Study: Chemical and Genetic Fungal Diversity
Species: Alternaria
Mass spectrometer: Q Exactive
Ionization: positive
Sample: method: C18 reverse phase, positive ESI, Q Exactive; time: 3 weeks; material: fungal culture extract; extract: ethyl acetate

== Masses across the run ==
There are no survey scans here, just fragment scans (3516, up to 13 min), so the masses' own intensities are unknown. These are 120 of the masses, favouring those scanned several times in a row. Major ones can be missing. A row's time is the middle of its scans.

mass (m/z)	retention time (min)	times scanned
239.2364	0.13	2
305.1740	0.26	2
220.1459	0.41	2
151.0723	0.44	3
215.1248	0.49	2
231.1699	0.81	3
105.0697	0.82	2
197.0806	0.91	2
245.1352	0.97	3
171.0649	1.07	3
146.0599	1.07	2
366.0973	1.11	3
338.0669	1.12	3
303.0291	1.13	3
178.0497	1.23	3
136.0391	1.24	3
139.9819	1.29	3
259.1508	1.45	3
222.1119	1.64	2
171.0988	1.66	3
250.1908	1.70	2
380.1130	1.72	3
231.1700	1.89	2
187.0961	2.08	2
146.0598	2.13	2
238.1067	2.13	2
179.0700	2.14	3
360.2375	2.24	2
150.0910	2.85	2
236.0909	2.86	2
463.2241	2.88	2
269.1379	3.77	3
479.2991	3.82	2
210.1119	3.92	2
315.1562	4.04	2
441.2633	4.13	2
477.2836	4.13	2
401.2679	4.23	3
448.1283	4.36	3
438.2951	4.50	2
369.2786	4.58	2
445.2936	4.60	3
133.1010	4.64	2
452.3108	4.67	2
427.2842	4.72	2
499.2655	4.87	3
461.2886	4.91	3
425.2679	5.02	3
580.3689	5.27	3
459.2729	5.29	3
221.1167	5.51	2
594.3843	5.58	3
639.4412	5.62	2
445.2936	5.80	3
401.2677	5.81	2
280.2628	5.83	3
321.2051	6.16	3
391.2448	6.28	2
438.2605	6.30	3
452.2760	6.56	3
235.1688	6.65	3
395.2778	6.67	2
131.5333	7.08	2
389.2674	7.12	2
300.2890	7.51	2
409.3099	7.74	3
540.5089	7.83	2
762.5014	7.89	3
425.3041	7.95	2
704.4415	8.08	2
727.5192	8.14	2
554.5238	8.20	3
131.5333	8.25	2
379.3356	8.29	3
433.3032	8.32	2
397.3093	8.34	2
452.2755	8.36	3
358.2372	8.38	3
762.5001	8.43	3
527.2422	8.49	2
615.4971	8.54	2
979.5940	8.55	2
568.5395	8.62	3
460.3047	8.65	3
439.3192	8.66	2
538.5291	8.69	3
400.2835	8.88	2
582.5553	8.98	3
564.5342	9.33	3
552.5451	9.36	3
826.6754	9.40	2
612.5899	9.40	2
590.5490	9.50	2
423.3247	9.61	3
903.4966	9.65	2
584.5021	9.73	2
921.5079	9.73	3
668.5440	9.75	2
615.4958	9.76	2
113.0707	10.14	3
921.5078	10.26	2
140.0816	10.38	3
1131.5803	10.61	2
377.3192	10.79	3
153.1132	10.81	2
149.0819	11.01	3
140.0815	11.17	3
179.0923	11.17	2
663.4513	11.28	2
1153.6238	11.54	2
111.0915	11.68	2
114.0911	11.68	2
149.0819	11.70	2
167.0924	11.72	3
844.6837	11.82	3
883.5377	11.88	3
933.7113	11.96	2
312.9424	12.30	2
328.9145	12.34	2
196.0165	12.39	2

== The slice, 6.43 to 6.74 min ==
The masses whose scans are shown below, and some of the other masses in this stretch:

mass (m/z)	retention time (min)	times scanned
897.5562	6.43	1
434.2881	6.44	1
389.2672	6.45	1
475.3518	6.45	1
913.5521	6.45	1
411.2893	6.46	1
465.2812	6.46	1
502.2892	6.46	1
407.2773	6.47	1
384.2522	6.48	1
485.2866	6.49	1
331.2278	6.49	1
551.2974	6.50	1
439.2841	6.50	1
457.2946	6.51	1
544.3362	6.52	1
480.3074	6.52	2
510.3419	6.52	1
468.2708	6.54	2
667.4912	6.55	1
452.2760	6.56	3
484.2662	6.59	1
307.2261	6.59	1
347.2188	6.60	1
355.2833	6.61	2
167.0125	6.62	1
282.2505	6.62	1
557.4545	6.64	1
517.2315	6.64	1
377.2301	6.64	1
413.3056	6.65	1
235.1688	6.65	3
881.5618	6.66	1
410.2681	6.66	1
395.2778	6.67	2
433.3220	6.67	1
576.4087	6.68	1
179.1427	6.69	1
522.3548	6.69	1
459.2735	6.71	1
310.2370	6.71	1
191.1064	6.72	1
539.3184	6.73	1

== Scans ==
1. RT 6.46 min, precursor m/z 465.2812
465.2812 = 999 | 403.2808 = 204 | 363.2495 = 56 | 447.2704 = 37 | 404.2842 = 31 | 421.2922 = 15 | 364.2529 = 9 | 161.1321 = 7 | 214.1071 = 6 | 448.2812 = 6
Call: Ion C24H42NaO7+, likely [M+Na]+ of C24H42O7; structure open.
Annotated peaks: 363.2495 = C20H36NaO4+ (loss of C4H6O3); 403.2808 = C23H40NaO4+ (loss of CH2O3); 421.2922 = C23H42NaO5+ (loss of CO2); 447.2704 = C24H40NaO6+ (loss of H2O); 465.2812 = C24H42NaO7+ precursor

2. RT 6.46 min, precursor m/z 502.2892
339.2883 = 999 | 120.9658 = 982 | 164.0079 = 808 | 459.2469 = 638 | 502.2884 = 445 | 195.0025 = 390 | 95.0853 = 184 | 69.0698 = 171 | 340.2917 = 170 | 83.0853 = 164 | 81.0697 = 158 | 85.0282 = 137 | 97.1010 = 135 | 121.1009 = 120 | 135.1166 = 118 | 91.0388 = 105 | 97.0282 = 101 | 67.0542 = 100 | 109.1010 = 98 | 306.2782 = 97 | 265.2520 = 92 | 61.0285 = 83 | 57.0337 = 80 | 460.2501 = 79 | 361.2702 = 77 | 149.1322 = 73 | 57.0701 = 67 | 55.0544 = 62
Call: Ion C23H46NNaO7P+, likely [M+Na]+ of C23H46NO7P; structure open.
Annotated peaks: 55.0544 = C4H7+; 57.0337 = C3H5O+; 57.0701 = C4H9+; 61.0285 = C2H5O2+; 67.0542 = C5H7+; 69.0698 = C5H9+; 81.0697 = C6H9+; 83.0853 = C6H11+; 85.0282 = C4H5O2+; 91.0388 = C3H7O3+; 95.0853 = C7H11+; 97.0282 = C5H5O2+; 97.1010 = C7H13+; 109.1010 = C8H13+; 135.1166 = C10H15+; 149.1322 = C11H17+; 164.0079 = C2H8NNaO4P+; 195.0025 = C3H9NaO6P+; 265.2520 = C18H33O+; 306.2782 = C20H36NO+; 339.2883 = C21H39O3+ (loss of C2H7NNaO4P); 361.2702 = C21H38NaO3+ (loss of C2H8NO4P); 459.2469 = C21H41NaO7P+ (loss of C2H5N); 502.2884 = C23H46NNaO7P+ precursor

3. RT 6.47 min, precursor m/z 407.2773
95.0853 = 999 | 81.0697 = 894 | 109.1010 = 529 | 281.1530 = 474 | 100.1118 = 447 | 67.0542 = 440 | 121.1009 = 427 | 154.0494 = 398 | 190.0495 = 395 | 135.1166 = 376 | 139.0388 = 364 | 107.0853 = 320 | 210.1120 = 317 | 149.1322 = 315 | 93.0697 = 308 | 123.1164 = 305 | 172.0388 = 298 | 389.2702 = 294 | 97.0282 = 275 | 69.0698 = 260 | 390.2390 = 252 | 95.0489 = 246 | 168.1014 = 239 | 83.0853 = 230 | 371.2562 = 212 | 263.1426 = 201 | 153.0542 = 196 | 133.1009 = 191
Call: Tentative composition C24H39O5+.
Annotated peaks: 67.0542 = C5H7+; 69.0698 = C5H9+; 81.0697 = C6H9+; 83.0853 = C6H11+; 93.0697 = C7H9+; 95.0489 = C6H7O+; 95.0853 = C7H11+; 97.0282 = C5H5O2+; 107.0853 = C8H11+; 109.1010 = C8H13+; 123.1164 = C9H15+; 133.1009 = C10H13+; 135.1166 = C10H15+; 139.0388 = C7H7O3+; 149.1322 = C11H17+; 153.0542 = C8H9O3+; 371.2562 = C24H35O3+ (loss of 2 H2O)

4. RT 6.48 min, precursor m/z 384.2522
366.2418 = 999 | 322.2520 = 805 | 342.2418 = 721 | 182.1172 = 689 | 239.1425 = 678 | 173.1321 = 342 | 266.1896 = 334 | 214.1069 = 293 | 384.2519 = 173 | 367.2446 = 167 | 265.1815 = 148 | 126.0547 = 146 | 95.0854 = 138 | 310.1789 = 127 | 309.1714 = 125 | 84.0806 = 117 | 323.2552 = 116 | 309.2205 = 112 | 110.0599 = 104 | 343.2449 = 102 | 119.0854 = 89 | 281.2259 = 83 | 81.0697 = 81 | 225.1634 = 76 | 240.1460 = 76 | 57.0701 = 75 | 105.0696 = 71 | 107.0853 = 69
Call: Tentative composition C24H34NO3+.
Annotated peaks: 57.0701 = C4H9+; 81.0697 = C6H9+; 84.0806 = C5H10N+; 95.0854 = C7H11+; 105.0696 = C8H9+; 107.0853 = C8H11+; 110.0599 = C6H8NO+; 119.0854 = C9H11+; 126.0547 = C6H8NO2+; 173.1321 = C13H17+; 182.1172 = C10H16NO2+; 225.1634 = C17H21+ (loss of C7H13NO3); 239.1425 = C17H19O+ (loss of C7H15NO2); 265.1815 = C19H23N+•; 266.1896 = C19H24N+ (loss of C5H10O3); 281.2259 = C21H29+ (loss of C3H5NO3); 309.1714 = C20H23NO2+•; 309.2205 = C22H29O+ (loss of C2H5NO2); 310.1789 = C20H24NO2+ (loss of C4H10O); 322.2520 = C23H32N+ (loss of CH2O3); 342.2418 = C22H32NO2+ (loss of C2H2O); 366.2418 = C24H32NO2+ (loss of H2O); 384.2519 = C24H34NO3+ precursor

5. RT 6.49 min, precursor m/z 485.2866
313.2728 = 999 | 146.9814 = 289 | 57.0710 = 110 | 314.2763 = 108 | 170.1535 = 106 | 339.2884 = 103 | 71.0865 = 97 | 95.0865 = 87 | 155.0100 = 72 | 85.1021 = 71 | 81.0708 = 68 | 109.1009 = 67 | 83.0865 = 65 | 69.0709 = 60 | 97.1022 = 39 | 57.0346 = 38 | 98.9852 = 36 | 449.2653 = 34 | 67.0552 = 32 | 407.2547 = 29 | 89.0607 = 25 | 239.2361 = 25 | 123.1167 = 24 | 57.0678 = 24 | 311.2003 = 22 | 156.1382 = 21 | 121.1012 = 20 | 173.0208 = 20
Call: Probably LPG 16:0, C22H45O9P, as [M+H]+. A better scan would help confirm this.
Annotated peaks: 109.1009 = C8H13+; 155.0100 = C3H8O5P+; 313.2728 = C19H37O3+ (loss of C3H9O6P); 339.2884 = C21H39O3+

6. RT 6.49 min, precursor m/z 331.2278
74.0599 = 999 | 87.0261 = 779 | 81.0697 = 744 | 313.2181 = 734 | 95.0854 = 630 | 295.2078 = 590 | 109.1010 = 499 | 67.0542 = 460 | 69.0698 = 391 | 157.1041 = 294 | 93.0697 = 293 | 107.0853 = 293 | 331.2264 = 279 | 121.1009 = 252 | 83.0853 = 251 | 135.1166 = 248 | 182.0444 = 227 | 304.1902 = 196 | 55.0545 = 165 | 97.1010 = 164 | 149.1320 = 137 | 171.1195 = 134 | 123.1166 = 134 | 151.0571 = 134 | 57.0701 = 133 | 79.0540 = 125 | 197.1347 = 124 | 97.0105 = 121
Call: Tentative composition C21H31O3+.
Annotated peaks: 55.0545 = C4H7+; 57.0701 = C4H9+; 67.0542 = C5H7+; 69.0698 = C5H9+; 79.0540 = C6H7+; 81.0697 = C6H9+; 83.0853 = C6H11+; 93.0697 = C7H9+; 95.0854 = C7H11+; 97.1010 = C7H13+; 107.0853 = C8H11+; 109.1010 = C8H13+; 123.1166 = C9H15+; 135.1166 = C10H15+ (loss of C11H16O3); 149.1320 = C11H17+ (loss of C10H14O3); 331.2264 = C21H31O3+ precursor

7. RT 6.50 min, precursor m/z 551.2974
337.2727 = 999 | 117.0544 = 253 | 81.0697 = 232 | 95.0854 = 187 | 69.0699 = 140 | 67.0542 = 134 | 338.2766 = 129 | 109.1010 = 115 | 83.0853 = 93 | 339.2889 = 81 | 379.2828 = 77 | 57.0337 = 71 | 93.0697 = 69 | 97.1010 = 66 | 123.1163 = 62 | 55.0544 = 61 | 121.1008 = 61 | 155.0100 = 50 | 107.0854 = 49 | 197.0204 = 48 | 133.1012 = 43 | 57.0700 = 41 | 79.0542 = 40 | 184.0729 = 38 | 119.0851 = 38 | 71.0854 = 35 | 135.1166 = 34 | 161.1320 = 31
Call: Tentative composition C26H48O10P+.
Annotated peaks: 55.0544 = C4H7+; 57.0337 = C3H5O+; 57.0700 = C4H9+; 67.0542 = C5H7+; 69.0699 = C5H9+; 79.0542 = C6H7+; 81.0697 = C6H9+; 83.0853 = C6H11+; 93.0697 = C7H9+; 95.0854 = C7H11+; 97.1010 = C7H13+; 107.0854 = C8H11+; 109.1010 = C8H13+; 117.0544 = C5H9O3+; 123.1163 = C9H15+; 133.1012 = C10H13+; 155.0100 = C3H8O5P+; 197.0204 = C5H10O6P+; 337.2727 = C21H37O3+; 339.2889 = C21H39O3+; 379.2828 = C23H39O4+ (loss of C3H9O6P)

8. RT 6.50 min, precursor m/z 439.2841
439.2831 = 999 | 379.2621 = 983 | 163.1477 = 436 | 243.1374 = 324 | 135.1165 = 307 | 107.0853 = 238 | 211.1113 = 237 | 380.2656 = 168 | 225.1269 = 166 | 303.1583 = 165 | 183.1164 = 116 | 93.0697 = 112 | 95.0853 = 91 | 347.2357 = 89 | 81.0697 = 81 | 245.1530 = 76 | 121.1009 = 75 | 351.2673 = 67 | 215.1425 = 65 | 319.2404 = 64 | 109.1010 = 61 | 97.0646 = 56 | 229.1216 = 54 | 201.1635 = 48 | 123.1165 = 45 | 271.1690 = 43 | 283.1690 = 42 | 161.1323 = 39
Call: Tentative composition C28H39O4+. A better scan would help confirm this.
Annotated peaks: 81.0697 = C6H9+; 93.0697 = C7H9+; 95.0853 = C7H11+; 97.0646 = C6H9O+; 107.0853 = C8H11+; 109.1010 = C8H13+; 123.1165 = C9H15+; 135.1165 = C10H15+; 163.1477 = C12H19+; 183.1164 = C14H15+; 201.1635 = C15H21+; 211.1113 = C15H15O+; 215.1425 = C15H19O+; 225.1269 = C16H17O+; 229.1216 = C15H17O2+; 243.1374 = C16H19O2+ (loss of C12H20O2); 245.1530 = C16H21O2+ (loss of C12H18O2); 271.1690 = C18H23O2+ (loss of C10H16O2); 283.1690 = C19H23O2+ (loss of C9H16O2); 303.1583 = C18H23O4+ (loss of C10H16); 319.2404 = C24H31+ (loss of C4H8O4); 347.2357 = C25H31O+ (loss of C3H8O3); 351.2673 = C25H35O+ (loss of C3H4O3); 379.2621 = C26H35O2+ (loss of C2H4O2); 439.2831 = C28H39O4+ precursor
Candidates for C28H38O4 [M+H]+, with the chance of each: CC(C=CC(C)C1CCC2C3=CC(=O)C4=CC(=O)CCC4(C)C3CCC21C)C(C)C(=O)O (in silico) 14%; CC(C=CC(C)C1CCC2C3=C(CCC21C)C1(C)CCC(=O)CC1=CC3=O)C(C)C(=O)O (in silico) 3%; other 83%

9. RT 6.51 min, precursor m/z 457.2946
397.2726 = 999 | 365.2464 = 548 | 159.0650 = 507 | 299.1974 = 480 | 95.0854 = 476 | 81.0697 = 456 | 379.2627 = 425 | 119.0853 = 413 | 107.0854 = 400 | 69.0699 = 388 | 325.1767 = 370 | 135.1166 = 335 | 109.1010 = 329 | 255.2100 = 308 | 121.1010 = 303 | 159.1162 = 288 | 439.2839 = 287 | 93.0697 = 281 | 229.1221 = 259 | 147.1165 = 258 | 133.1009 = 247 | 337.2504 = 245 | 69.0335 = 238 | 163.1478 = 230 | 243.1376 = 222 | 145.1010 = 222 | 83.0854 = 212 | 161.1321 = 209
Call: Tentative composition C28H41O5+. A better scan would help confirm this.
Annotated peaks: 69.0335 = C4H5O+; 69.0699 = C5H9+; 81.0697 = C6H9+; 83.0854 = C6H11+; 93.0697 = C7H9+; 95.0854 = C7H11+; 107.0854 = C8H11+; 109.1010 = C8H13+; 119.0853 = C9H11+; 133.1009 = C10H13+; 135.1166 = C10H15+; 145.1010 = C11H13+; 147.1165 = C11H15+; 159.0650 = C7H11O4+; 159.1162 = C12H15+; 161.1321 = C12H17+; 163.1478 = C12H19+; 229.1221 = C15H17O2+; 243.1376 = C16H19O2+; 255.2100 = C19H27+; 365.2464 = C25H33O2+ (loss of C3H8O3); 379.2627 = C26H35O2+ (loss of C2H6O3); 397.2726 = C26H37O3+ (loss of C2H4O2); 439.2839 = C28H39O4+ (loss of H2O)

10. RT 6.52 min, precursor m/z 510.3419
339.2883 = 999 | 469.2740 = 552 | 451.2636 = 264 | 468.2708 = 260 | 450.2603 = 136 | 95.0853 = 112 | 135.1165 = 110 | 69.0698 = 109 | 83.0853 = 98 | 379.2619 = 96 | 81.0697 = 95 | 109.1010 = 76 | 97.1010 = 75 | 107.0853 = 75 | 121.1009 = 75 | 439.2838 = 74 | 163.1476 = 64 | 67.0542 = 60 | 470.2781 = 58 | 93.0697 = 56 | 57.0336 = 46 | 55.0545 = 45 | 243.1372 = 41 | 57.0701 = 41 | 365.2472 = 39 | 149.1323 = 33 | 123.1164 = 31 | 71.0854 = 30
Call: Tentative composition C28H48NO7+.
Annotated peaks: 55.0545 = C4H7+; 57.0336 = C3H5O+; 57.0701 = C4H9+; 67.0542 = C5H7+; 69.0698 = C5H9+; 81.0697 = C6H9+; 83.0853 = C6H11+; 93.0697 = C7H9+; 95.0853 = C7H11+; 97.1010 = C7H13+; 107.0853 = C8H11+; 109.1010 = C8H13+; 135.1165 = C10H15+; 163.1476 = C12H19+; 243.1372 = C16H19O2+; 339.2883 = C21H39O3+ (loss of C7H9NO4); 379.2619 = C26H35O2+; 439.2838 = C28H39O4+; 450.2603 = C25H38O7+•

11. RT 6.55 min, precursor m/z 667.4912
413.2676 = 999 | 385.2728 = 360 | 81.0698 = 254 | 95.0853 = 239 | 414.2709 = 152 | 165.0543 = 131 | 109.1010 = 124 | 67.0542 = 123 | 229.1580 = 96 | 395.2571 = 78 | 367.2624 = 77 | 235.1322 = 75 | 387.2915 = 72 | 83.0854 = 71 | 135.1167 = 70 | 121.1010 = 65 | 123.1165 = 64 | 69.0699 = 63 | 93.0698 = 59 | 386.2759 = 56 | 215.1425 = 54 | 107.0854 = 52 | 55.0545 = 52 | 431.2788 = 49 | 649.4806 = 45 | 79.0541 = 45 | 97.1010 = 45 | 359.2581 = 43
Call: Formula only (level 4): C42H66O6, [M+H]+.
Annotated peaks: 55.0545 = C4H7+; 67.0542 = C5H7+; 69.0699 = C5H9+; 79.0541 = C6H7+; 81.0698 = C6H9+; 83.0854 = C6H11+; 93.0698 = C7H9+; 95.0853 = C7H11+; 97.1010 = C7H13+; 107.0854 = C8H11+; 109.1010 = C8H13+; 123.1165 = C9H15+; 135.1167 = C10H15+; 165.0543 = C9H9O3+; 215.1425 = C15H19O+; 229.1580 = C16H21O+; 235.1322 = C14H19O3+; 359.2581 = C23H35O3+; 367.2624 = C25H35O2+; 385.2728 = C25H37O3+; 395.2571 = C26H35O3+; 413.2676 = C26H37O4+; 431.2788 = C26H39O5+; 649.4806 = C42H65O5+ (loss of H2O)

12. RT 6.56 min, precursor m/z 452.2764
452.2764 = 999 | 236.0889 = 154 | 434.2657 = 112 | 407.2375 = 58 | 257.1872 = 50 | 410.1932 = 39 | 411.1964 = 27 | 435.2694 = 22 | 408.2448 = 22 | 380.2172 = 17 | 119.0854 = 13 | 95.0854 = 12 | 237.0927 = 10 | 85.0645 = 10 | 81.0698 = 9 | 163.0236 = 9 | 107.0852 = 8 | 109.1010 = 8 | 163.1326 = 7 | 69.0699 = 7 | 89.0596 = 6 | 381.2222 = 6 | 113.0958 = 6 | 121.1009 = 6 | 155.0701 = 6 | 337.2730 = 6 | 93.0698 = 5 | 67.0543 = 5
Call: Tentatively Antibiotic PF 1052, CCC(C)C1C(=O)C(=C(O)C2C3C(C)CC(C)CC3C=CC2C2(C)OC2C)C(=O)N1C or a related isomer (C26H39NO4, [M+Na]+).
Annotated peaks: 69.0699 = C5H9+; 81.0698 = C6H9+; 85.0645 = C5H9O+; 95.0854 = C7H11+; 107.0852 = C8H11+; 109.1010 = C8H13+; 113.0958 = C7H13O+; 119.0854 = C9H11+; 163.1326 = C8H19O3+; 236.0889 = C10H15NNaO4+; 257.1872 = C16H26NaO+ (loss of C10H13NO3); 434.2657 = C26H37NNaO3+ (loss of H2O); 452.2764 = C26H39NNaO4+ precursor

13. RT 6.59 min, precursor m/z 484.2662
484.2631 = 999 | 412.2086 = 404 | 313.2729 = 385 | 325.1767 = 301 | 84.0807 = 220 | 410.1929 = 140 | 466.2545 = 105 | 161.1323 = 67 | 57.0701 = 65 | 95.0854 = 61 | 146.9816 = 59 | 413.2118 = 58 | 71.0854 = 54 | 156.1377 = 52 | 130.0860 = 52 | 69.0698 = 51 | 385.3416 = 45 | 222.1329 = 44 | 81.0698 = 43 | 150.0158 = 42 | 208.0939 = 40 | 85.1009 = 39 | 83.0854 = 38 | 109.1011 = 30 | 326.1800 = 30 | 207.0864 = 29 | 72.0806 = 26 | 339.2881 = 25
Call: Low-mass fragments fit 161.1323 C12H17+, 156.1377 C9H18NO+, 130.0860 C6H12NO2+, 109.1011 C8H13+, 95.0854 C7H11+, 85.1009 C6H13+, 84.0807 C5H10N+, 83.0854 C6H11+, 81.0698 C6H9+, 72.0806 C4H10N+, 71.0854 C5H11+, 69.0698 C5H9+, 57.0701 C4H9+. Tentative formulas, best first: C26H39NNaO6+, score 0.16.

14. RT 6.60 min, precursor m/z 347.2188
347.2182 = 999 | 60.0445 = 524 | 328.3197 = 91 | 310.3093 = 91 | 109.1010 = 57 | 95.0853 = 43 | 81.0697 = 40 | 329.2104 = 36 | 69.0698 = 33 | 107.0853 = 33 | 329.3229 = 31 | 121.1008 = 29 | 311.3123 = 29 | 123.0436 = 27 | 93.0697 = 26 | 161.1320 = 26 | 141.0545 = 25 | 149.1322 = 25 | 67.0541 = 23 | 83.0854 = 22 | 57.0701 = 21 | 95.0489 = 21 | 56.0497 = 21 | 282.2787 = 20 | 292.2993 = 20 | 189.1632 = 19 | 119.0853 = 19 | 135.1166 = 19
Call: Ion formula C19H32NaO4+; adduct and structure open. Another ion of the same compound would help confirm this.

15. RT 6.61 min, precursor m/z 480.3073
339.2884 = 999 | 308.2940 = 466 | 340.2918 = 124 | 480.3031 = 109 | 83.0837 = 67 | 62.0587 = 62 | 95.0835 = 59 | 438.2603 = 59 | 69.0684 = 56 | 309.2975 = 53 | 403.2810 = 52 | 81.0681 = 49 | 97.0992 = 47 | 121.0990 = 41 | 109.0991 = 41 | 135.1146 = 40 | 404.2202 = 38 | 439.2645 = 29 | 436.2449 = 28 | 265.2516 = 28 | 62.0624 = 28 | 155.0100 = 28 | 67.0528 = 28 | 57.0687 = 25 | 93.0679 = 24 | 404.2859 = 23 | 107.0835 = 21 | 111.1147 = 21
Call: Elutes with scan 2, and together they fit one molecule, C23H46NO7P, as [M+Na]+ there and [M+H]+ here. lysophosphatidylethanolamine; LPE 18:1; C23H46NO7P; [M+H]+.
Annotated peaks: 308.2940 = C20H38NO+ (loss of C3H9O6P); 339.2884 = C21H39O3+ (loss of C2H8NO4P); 438.2603 = C20H41NO7P+ (loss of C3H6); 480.3031 = C23H47NO7P+ precursor

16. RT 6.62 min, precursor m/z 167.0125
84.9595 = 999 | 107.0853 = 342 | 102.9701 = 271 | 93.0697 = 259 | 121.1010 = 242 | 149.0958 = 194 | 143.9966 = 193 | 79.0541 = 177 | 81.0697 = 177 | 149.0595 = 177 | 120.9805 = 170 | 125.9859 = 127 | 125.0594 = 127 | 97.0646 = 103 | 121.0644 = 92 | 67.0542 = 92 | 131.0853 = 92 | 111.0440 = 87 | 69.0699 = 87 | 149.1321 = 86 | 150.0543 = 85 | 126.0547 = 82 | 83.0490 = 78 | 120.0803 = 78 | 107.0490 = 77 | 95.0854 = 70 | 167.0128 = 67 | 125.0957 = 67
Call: Reads as inorganic or metal-containing ion. A better scan would help confirm this.

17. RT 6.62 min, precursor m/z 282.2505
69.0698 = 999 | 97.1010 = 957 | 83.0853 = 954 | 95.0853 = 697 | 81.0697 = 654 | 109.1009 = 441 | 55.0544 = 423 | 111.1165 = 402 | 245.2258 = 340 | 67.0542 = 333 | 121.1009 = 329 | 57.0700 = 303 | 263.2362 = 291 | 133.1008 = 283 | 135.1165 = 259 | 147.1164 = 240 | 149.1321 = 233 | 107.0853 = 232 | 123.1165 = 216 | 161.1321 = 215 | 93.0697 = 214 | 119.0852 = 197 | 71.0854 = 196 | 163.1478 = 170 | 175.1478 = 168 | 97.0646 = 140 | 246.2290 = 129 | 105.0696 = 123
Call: Tentative composition C18H33O2+. What was isolated is the M+1 isotope of that ion.

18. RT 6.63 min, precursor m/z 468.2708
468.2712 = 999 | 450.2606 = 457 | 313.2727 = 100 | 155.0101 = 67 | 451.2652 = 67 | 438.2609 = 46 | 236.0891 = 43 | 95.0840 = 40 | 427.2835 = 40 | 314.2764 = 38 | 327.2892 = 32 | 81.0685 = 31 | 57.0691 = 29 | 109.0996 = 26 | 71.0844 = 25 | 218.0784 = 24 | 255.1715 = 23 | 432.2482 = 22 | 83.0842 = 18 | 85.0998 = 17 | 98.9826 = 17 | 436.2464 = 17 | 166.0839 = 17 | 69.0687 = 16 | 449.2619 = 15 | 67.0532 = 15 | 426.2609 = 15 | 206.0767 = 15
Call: Ion C26H39NNaO5+, likely [M+Na]+ of C26H39NO5; structure open.
Annotated peaks: 57.0691 = C4H9+; 71.0844 = C5H11+; 218.0784 = C10H13NNaO3+; 236.0891 = C10H15NNaO4+; 255.1715 = C16H24NaO+; 438.2609 = C25H37NNaO4+ (loss of CH2O); 450.2606 = C26H37NNaO4+ (loss of H2O); 468.2712 = C26H39NNaO5+ precursor

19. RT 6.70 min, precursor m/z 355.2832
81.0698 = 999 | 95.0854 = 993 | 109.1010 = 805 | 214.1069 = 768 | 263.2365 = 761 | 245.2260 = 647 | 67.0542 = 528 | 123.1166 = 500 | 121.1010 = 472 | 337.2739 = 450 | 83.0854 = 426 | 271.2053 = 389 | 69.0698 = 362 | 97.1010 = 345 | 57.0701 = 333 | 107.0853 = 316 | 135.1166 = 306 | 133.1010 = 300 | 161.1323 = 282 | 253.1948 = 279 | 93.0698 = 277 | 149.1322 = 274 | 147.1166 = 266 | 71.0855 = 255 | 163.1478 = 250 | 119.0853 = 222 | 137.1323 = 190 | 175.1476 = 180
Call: Ion C21H39O4+, likely [M+H]+ of C21H38O4; structure open.
Annotated peaks: 57.0701 = C4H9+; 67.0542 = C5H7+; 69.0698 = C5H9+; 71.0855 = C5H11+; 81.0698 = C6H9+; 83.0854 = C6H11+; 93.0698 = C7H9+; 95.0854 = C7H11+; 97.1010 = C7H13+; 107.0853 = C8H11+; 109.1010 = C8H13+; 119.0853 = C9H11+; 123.1166 = C9H15+; 133.1010 = C10H13+; 135.1166 = C10H15+; 137.1323 = C10H17+; 147.1166 = C11H15+; 149.1322 = C11H17+; 161.1323 = C12H17+; 163.1478 = C12H19+ (loss of C9H20O4); 175.1476 = C13H19+; 245.2260 = C18H29+; 253.1948 = C19H25+; 263.2365 = C18H31O+ (loss of C3H8O3); 271.2053 = C19H27O+; 337.2739 = C21H37O3+ (loss of H2O)

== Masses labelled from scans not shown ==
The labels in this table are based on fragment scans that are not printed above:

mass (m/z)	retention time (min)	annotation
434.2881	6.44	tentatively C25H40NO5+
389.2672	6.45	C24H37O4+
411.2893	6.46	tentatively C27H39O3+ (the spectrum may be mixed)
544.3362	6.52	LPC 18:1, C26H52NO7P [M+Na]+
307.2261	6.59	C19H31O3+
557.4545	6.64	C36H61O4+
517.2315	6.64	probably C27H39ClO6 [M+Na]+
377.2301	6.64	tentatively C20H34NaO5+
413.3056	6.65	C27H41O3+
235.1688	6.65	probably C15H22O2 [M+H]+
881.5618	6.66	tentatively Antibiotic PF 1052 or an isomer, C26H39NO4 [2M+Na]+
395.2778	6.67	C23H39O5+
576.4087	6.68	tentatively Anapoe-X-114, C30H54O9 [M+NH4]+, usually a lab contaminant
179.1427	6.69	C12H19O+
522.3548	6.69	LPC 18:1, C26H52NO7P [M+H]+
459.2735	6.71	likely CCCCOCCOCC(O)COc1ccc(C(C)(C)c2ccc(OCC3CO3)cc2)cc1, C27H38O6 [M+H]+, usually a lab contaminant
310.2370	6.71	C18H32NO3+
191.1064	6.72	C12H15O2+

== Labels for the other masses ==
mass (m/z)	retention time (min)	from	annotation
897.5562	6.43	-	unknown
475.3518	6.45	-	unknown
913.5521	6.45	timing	probably [2M+Na]+ of the molecule that gives 468.2708 (C26H39NO5)
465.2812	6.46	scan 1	probably C24H42O7 [M+Na]+
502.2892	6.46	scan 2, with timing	probably [M+Na]+ of the molecule that gives 480.3074 (LPE 18:1)
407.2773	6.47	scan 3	tentatively C24H39O5+
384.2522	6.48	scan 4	tentatively C24H34NO3+
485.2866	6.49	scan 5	likely LPG 16:0, C22H45O9P [M+H]+
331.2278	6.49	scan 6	tentatively C21H31O3+
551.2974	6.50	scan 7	tentatively C26H48O10P+
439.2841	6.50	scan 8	tentatively C28H39O4+
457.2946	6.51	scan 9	tentatively C28H41O5+
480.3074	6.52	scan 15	LPE 18:1, C23H46NO7P [M+H]+
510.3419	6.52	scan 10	tentatively C28H48NO7+
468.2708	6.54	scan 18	probably C26H39NO5 [M+Na]+
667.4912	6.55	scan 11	probably C42H66O6 [M+H]+
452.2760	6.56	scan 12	tentatively Antibiotic PF 1052 or an isomer, C26H39NO4 [M+Na]+
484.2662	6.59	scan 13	unknown
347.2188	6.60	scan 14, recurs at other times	probably C19H32NaO4+ (perhaps background, or a peak's tail)
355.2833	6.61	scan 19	probably C21H38O4 [M+H]+
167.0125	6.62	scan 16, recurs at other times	probably an inorganic or metal-containing ion (perhaps background, or a peak's tail)
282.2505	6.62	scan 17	perhaps an isotope peak of C18H33O2+
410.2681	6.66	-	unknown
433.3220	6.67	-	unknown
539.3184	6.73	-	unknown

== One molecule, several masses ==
- At 6.52 min, 2 masses probably come from one molecule, LPE 18:1 (C23H46NO7P): 480.3074 [M+H]+ and 502.2892 [M+Na]+.
- At 6.54 min, 2 masses probably come from one molecule, C26H39NO5: 468.2708 [M+Na]+ and 913.5521 [2M+Na]+.